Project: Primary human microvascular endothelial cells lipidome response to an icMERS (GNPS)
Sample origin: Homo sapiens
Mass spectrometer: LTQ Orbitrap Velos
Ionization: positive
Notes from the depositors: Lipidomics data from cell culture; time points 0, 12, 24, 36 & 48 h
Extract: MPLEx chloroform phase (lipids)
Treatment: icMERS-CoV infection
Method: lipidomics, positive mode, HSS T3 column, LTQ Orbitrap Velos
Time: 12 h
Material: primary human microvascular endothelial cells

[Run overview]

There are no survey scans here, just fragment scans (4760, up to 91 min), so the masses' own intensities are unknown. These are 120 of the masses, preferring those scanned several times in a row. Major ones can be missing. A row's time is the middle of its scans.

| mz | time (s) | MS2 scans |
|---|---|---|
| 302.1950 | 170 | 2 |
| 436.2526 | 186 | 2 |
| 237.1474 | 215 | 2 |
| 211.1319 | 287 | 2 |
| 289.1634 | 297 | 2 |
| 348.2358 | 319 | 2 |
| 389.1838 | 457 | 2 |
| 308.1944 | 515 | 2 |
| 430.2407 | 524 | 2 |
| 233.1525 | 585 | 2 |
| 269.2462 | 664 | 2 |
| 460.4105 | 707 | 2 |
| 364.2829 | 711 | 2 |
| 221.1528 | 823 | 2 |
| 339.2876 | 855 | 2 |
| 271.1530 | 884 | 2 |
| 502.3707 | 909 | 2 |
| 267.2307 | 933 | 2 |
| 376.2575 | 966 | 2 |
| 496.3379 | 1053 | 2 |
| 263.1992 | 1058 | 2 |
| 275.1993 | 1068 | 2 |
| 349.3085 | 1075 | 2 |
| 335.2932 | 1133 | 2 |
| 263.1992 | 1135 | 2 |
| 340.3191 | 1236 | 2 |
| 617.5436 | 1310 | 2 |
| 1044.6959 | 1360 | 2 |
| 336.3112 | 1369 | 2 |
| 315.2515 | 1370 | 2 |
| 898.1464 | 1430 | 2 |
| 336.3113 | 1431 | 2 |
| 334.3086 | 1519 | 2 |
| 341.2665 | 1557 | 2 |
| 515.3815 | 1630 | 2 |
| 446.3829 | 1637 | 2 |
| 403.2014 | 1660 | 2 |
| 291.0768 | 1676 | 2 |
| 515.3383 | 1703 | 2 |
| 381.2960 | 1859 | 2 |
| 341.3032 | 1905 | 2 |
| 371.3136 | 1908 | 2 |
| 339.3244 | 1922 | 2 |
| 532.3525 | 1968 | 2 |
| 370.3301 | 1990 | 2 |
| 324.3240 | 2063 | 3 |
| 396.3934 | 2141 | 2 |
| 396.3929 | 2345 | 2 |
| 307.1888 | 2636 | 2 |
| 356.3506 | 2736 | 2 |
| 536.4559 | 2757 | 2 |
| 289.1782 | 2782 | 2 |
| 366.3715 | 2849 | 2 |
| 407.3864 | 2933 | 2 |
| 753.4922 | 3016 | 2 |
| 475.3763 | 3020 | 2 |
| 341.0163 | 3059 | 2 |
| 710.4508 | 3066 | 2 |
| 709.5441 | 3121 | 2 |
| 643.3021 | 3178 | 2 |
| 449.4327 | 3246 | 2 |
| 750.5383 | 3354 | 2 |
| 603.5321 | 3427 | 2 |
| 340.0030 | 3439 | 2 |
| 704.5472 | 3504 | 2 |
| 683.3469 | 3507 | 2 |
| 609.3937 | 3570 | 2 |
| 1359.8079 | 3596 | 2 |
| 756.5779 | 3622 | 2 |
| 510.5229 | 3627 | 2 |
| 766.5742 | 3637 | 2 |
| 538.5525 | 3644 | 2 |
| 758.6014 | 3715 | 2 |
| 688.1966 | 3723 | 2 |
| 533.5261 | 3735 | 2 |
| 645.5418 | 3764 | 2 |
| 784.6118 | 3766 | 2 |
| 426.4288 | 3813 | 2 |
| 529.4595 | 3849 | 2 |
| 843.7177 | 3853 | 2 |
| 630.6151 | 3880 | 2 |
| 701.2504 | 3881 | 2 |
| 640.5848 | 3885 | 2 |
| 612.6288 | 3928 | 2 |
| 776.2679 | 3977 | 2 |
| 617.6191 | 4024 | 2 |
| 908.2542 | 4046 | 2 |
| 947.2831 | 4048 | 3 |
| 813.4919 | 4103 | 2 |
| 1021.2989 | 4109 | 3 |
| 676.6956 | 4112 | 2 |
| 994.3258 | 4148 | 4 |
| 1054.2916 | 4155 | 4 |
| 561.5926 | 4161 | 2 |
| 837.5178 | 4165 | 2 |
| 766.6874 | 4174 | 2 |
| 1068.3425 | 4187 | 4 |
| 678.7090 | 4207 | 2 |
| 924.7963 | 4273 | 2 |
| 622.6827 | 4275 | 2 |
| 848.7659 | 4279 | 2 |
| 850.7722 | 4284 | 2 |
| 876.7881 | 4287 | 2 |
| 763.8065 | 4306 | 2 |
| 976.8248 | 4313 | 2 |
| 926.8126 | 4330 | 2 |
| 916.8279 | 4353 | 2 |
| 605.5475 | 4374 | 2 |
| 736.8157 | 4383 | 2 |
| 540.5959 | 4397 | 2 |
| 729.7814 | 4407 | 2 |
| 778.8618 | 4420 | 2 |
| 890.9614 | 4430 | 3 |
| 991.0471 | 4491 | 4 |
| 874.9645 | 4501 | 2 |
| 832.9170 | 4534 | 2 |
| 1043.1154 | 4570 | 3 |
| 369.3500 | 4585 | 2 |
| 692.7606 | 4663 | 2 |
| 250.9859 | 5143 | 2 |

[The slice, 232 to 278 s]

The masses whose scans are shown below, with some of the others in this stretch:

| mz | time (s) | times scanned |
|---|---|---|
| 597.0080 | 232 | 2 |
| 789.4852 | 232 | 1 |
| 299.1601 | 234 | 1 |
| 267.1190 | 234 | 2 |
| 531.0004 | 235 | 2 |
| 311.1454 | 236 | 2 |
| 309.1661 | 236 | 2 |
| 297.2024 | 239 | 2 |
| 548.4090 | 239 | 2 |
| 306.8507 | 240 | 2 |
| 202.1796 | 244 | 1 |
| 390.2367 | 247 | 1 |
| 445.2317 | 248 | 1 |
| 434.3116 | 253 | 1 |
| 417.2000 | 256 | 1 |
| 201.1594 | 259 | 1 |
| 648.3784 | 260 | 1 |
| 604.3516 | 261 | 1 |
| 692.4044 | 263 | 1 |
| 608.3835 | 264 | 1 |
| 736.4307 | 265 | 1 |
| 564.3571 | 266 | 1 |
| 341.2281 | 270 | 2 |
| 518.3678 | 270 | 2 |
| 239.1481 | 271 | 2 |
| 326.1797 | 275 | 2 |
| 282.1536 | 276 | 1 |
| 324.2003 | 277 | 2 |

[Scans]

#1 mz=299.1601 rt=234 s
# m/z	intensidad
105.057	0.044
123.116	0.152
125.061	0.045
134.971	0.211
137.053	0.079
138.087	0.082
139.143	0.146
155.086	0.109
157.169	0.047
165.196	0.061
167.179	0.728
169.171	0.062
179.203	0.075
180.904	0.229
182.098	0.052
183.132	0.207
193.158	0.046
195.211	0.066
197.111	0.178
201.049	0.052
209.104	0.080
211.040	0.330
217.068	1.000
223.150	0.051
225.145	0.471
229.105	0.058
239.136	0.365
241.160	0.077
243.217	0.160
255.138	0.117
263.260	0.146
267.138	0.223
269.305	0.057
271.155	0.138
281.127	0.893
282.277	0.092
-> Low-mass fragments fit 123.116 C9H15+.

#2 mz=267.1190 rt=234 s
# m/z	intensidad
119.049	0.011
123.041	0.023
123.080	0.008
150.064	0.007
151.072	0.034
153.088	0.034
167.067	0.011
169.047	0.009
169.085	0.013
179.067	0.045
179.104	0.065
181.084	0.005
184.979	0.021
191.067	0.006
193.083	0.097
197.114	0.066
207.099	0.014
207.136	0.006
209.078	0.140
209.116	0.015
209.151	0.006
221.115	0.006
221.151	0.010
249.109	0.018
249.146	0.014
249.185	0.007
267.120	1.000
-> Ion formula probably C12H20NaO5+. This spectrum alone may not be enough to confirm it.
Annotated peaks:
119.049 = C8H7O+
123.041 = C5H8NaO2+
123.080 = C8H11O+
151.072 = C7H12NaO2+
153.088 = C7H14NaO2+
167.067 = C7H12NaO3+
169.047 = C6H10NaO4+ loss of C6H10O
169.085 = C9H13O3+ loss of C3H7NaO2
179.067 = C8H12NaO3+ loss of C4H8O2
179.104 = C9H16NaO2+ loss of C3H4O3
191.067 = C9H12NaO3+ loss of C3H8O2
193.083 = C9H14NaO3+ loss of C3H6O2
197.114 = C9H18NaO3+ loss of C3H2O2
207.099 = C10H16NaO3+ loss of C2H4O2
209.078 = C9H14NaO4+ loss of C3H6O
209.116 = C12H17O3+
221.115 = C11H18NaO3+ loss of CH2O2
249.109 = C12H18NaO4+ loss of H2O
267.120 = C12H20NaO5+ (precursor)

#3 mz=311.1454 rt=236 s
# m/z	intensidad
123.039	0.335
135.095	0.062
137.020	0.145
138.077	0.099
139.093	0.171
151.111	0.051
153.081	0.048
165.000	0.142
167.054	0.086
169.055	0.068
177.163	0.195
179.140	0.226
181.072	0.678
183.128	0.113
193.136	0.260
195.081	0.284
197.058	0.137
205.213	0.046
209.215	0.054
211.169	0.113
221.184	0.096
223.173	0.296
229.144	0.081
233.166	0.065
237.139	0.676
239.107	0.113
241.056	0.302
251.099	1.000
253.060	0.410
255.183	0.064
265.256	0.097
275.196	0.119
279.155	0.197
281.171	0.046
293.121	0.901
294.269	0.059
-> Ion formula probably C14H24NaO6+. A better scan would help confirm this. Some main peaks are unassigned, so the spectrum may be mixed.

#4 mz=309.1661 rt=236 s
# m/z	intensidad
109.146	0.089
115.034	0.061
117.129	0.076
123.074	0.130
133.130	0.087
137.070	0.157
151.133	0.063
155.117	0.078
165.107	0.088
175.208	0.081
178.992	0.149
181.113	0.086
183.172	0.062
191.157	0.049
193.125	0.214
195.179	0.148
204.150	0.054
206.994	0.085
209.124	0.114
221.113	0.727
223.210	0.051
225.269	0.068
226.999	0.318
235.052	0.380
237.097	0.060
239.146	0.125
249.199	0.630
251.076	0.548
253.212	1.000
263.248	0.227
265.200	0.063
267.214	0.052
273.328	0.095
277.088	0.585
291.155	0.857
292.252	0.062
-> Ion formula probably C17H25O5+. A better scan would help confirm this. Some main peaks are unassigned, so the spectrum may be mixed.

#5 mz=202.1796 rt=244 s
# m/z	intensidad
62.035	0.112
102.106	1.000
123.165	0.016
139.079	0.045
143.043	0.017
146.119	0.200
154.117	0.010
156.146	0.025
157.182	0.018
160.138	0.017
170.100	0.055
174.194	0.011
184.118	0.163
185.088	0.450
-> Ion formula probably C11H24NO2+. Some main peaks are unassigned, so the spectrum may be mixed.

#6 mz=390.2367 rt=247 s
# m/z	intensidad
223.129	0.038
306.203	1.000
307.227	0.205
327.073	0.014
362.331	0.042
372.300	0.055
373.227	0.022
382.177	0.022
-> Composition C21H32N3O4+; not identified further. A better scan would help confirm this. Some main peaks are unassigned, so the spectrum may be mixed.

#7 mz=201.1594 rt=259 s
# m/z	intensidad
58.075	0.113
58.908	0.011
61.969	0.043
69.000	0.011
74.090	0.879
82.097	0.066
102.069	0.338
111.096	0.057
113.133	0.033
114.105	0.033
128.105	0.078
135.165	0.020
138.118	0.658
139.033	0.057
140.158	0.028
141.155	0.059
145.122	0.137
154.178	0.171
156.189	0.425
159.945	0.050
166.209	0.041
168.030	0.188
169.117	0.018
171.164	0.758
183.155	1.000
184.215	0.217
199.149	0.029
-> Ion formula probably C10H21N2O2+. A better scan would help confirm this. Some main peaks are unassigned, so the spectrum may be mixed.

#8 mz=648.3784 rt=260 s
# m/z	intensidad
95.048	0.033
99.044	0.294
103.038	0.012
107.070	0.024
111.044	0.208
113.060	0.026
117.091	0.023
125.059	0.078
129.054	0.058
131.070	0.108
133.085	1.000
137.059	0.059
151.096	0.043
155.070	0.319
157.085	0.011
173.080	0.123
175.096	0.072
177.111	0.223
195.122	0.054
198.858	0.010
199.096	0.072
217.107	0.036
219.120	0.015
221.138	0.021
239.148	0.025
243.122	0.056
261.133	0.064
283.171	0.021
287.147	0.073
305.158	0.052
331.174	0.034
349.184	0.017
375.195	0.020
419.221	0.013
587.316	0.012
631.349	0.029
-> Likely formula C28H54O15 ([M+NH4]+, ion C28H58NO15+).
Annotated peaks:
99.044 = C5H7O2+
111.044 = C6H7O2+
125.059 = C7H9O2+
129.054 = C6H9O3+
131.070 = C6H11O3+
133.085 = C6H13O3+
137.059 = C8H9O2+
151.096 = C6H15O4+
155.070 = C8H11O3+
173.080 = C8H13O4+
175.096 = C8H15O4+
177.111 = C8H17O4+
195.122 = C8H19O5+
199.096 = C10H15O4+
243.122 = C12H19O5+
261.133 = C12H21O6+
287.147 = C14H23O6+
305.158 = C14H25O7+

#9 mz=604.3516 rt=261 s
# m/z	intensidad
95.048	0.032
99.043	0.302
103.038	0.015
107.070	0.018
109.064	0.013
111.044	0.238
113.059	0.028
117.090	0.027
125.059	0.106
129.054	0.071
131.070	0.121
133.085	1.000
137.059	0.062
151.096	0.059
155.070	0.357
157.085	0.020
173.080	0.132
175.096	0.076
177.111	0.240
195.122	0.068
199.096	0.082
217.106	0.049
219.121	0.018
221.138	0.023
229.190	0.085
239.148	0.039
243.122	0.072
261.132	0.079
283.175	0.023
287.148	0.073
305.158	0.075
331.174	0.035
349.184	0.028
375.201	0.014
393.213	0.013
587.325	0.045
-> Likely formula C26H50O14 ([M+NH4]+, ion C26H54NO14+).
Annotated peaks:
99.043 = C5H7O2+
111.044 = C6H7O2+
125.059 = C7H9O2+
129.054 = C6H9O3+
131.070 = C6H11O3+
133.085 = C6H13O3+
137.059 = C8H9O2+
151.096 = C6H15O4+
155.070 = C8H11O3+
173.080 = C8H13O4+
175.096 = C8H15O4+
177.111 = C8H17O4+
195.122 = C8H19O5+
199.096 = C10H15O4+
217.106 = C10H17O5+
243.122 = C12H19O5+
261.132 = C12H21O6+
287.148 = C14H23O6+
305.158 = C14H25O7+
587.325 = C26H51O14+ loss of NH3

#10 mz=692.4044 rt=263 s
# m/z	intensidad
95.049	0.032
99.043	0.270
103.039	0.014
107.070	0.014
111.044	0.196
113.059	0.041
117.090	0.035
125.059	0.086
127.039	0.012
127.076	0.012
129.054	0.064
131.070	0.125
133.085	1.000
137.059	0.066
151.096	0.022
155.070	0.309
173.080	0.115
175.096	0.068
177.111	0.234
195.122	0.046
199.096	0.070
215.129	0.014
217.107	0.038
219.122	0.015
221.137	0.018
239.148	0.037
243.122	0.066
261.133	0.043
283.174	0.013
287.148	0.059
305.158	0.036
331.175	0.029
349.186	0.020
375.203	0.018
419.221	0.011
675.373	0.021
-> Ion formula probably C30H62NO16+.
Annotated peaks:
99.043 = C5H7O2+
111.044 = C6H7O2+
113.059 = C6H9O2+
125.059 = C7H9O2+
129.054 = C6H9O3+
131.070 = C6H11O3+
133.085 = C6H13O3+
137.059 = C8H9O2+
155.070 = C8H11O3+
173.080 = C8H13O4+
175.096 = C8H15O4+
177.111 = C8H17O4+
195.122 = C8H19O5+
199.096 = C10H15O4+
243.122 = C12H19O5+
261.133 = C12H21O6+
287.148 = C14H23O6+

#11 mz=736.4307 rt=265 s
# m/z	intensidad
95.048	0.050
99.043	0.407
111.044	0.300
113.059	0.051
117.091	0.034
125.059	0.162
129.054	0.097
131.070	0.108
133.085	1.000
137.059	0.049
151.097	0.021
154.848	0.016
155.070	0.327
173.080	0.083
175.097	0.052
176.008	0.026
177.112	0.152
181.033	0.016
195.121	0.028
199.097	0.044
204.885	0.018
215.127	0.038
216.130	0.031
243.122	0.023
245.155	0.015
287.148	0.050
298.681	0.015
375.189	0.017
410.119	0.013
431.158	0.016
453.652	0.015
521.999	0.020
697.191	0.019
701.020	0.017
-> Ion formula probably C32H66NO17+.
Annotated peaks:
95.048 = C6H7O+
99.043 = C5H7O2+
111.044 = C6H7O2+
113.059 = C6H9O2+
125.059 = C7H9O2+
129.054 = C6H9O3+
131.070 = C6H11O3+
133.085 = C6H13O3+
137.059 = C8H9O2+
155.070 = C8H11O3+
173.080 = C8H13O4+
175.097 = C8H15O4+
177.112 = C8H17O4+
287.148 = C14H23O6+

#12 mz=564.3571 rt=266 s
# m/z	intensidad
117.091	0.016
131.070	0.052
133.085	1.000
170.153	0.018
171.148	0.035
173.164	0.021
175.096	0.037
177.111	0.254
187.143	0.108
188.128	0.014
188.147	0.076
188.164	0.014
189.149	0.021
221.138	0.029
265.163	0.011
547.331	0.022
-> [M+NH4]+ of C24H50O13; best candidate, uncertain: dodecaethylene glycol, OCCOCCOCCOCCOCCOCCOCCOCCOCCOCCOCCOCCO.
Annotated peaks:
131.070 = C6H11O3+
133.085 = C6H13O3+
177.111 = C8H17O4+
Possible structures for C24H50O13 [M+NH4]+ (probability):
dodecaethylene glycol, OCCOCCOCCOCCOCCOCCOCCOCCOCCOCCOCCOCCO: 0.64
none of these: 0.36

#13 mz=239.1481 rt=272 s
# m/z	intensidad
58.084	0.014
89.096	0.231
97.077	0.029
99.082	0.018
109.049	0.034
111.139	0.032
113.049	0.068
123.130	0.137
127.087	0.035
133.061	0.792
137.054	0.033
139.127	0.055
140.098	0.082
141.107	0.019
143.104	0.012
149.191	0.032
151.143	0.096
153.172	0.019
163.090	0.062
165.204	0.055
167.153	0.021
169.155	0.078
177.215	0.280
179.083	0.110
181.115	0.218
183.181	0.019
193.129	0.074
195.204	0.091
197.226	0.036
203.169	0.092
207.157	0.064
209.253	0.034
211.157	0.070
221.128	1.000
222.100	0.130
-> Ion formula probably C10H23O6+. A better scan would help confirm this. Some main peaks are unassigned, so the spectrum may be mixed.

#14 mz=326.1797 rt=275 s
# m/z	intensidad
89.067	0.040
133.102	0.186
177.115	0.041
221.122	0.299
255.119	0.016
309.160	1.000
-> Composition C13H28NO8+; not identified further. A better scan would help confirm this. Some main peaks are unassigned, so the spectrum may be mixed.

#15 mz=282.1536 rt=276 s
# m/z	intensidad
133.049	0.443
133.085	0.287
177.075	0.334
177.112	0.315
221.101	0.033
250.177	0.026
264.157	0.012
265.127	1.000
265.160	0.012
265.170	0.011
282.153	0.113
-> [M+NH4]+ of C11H20O7; best candidate, uncertain: 1,3,6,9,12,15-hexaoxacycloheptadecan-2-one, O=C1OCCOCCOCCOCCOCCO1.
Annotated peaks:
133.049 = C5H9O4+
133.085 = C6H13O3+
177.075 = C7H13O5+
177.112 = C8H17O4+
265.127 = C11H21O7+ loss of NH3
282.153 = C11H24NO7+ (precursor)
Possible structures for C11H20O7 [M+NH4]+ (probability):
1,3,6,9,12,15-hexaoxacycloheptadecan-2-one, O=C1OCCOCCOCCOCCOCCO1: 0.69
1,3,6,9,12,15-hexaoxacycloheptadecan-4-one, O=C1COCCOCCOCCOCCOCO1: 0.03
none of these: 0.28

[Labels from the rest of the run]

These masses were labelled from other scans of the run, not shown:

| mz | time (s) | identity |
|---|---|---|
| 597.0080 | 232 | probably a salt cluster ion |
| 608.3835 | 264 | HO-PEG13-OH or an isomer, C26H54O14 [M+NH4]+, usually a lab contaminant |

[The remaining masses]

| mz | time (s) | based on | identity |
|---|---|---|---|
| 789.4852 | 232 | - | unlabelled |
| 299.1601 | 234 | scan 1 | unlabelled |
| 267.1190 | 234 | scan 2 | tentatively C12H20NaO5+ |
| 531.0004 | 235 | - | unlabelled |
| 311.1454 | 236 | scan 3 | tentatively C14H24NaO6+ (the spectrum may be mixed) |
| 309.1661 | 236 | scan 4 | tentatively C17H25O5+ (the spectrum may be mixed) |
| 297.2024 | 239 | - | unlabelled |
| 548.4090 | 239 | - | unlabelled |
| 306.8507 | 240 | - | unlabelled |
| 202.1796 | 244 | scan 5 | tentatively C11H24NO2+ (the spectrum may be mixed) |
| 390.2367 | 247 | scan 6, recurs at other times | probably C21H32N3O4+ (the spectrum may be mixed) (perhaps background, or a peak's tail) |
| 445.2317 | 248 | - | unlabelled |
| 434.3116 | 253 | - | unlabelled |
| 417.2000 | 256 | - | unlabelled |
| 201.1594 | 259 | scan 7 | tentatively C10H21N2O2+ (the spectrum may be mixed) |
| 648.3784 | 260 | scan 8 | probably C28H54O15 [M+NH4]+ |
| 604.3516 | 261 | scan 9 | probably C26H50O14 [M+NH4]+ |
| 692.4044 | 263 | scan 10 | tentatively C30H62NO16+ |
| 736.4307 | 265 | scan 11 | tentatively C32H66NO17+ |
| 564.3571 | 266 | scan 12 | tentatively dodecaethylene glycol, C24H50O13 [M+NH4]+, usually a lab contaminant |
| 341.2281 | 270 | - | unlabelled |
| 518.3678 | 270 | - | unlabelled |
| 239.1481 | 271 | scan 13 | tentatively C10H23O6+ (the spectrum may be mixed) |
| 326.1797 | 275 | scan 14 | probably C13H28NO8+ (the spectrum may be mixed) |
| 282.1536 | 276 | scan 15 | tentatively 1,3,6,9,12,15-hexaoxacycloheptadecan-2-one, C11H20O7 [M+NH4]+, usually a lab contaminant |
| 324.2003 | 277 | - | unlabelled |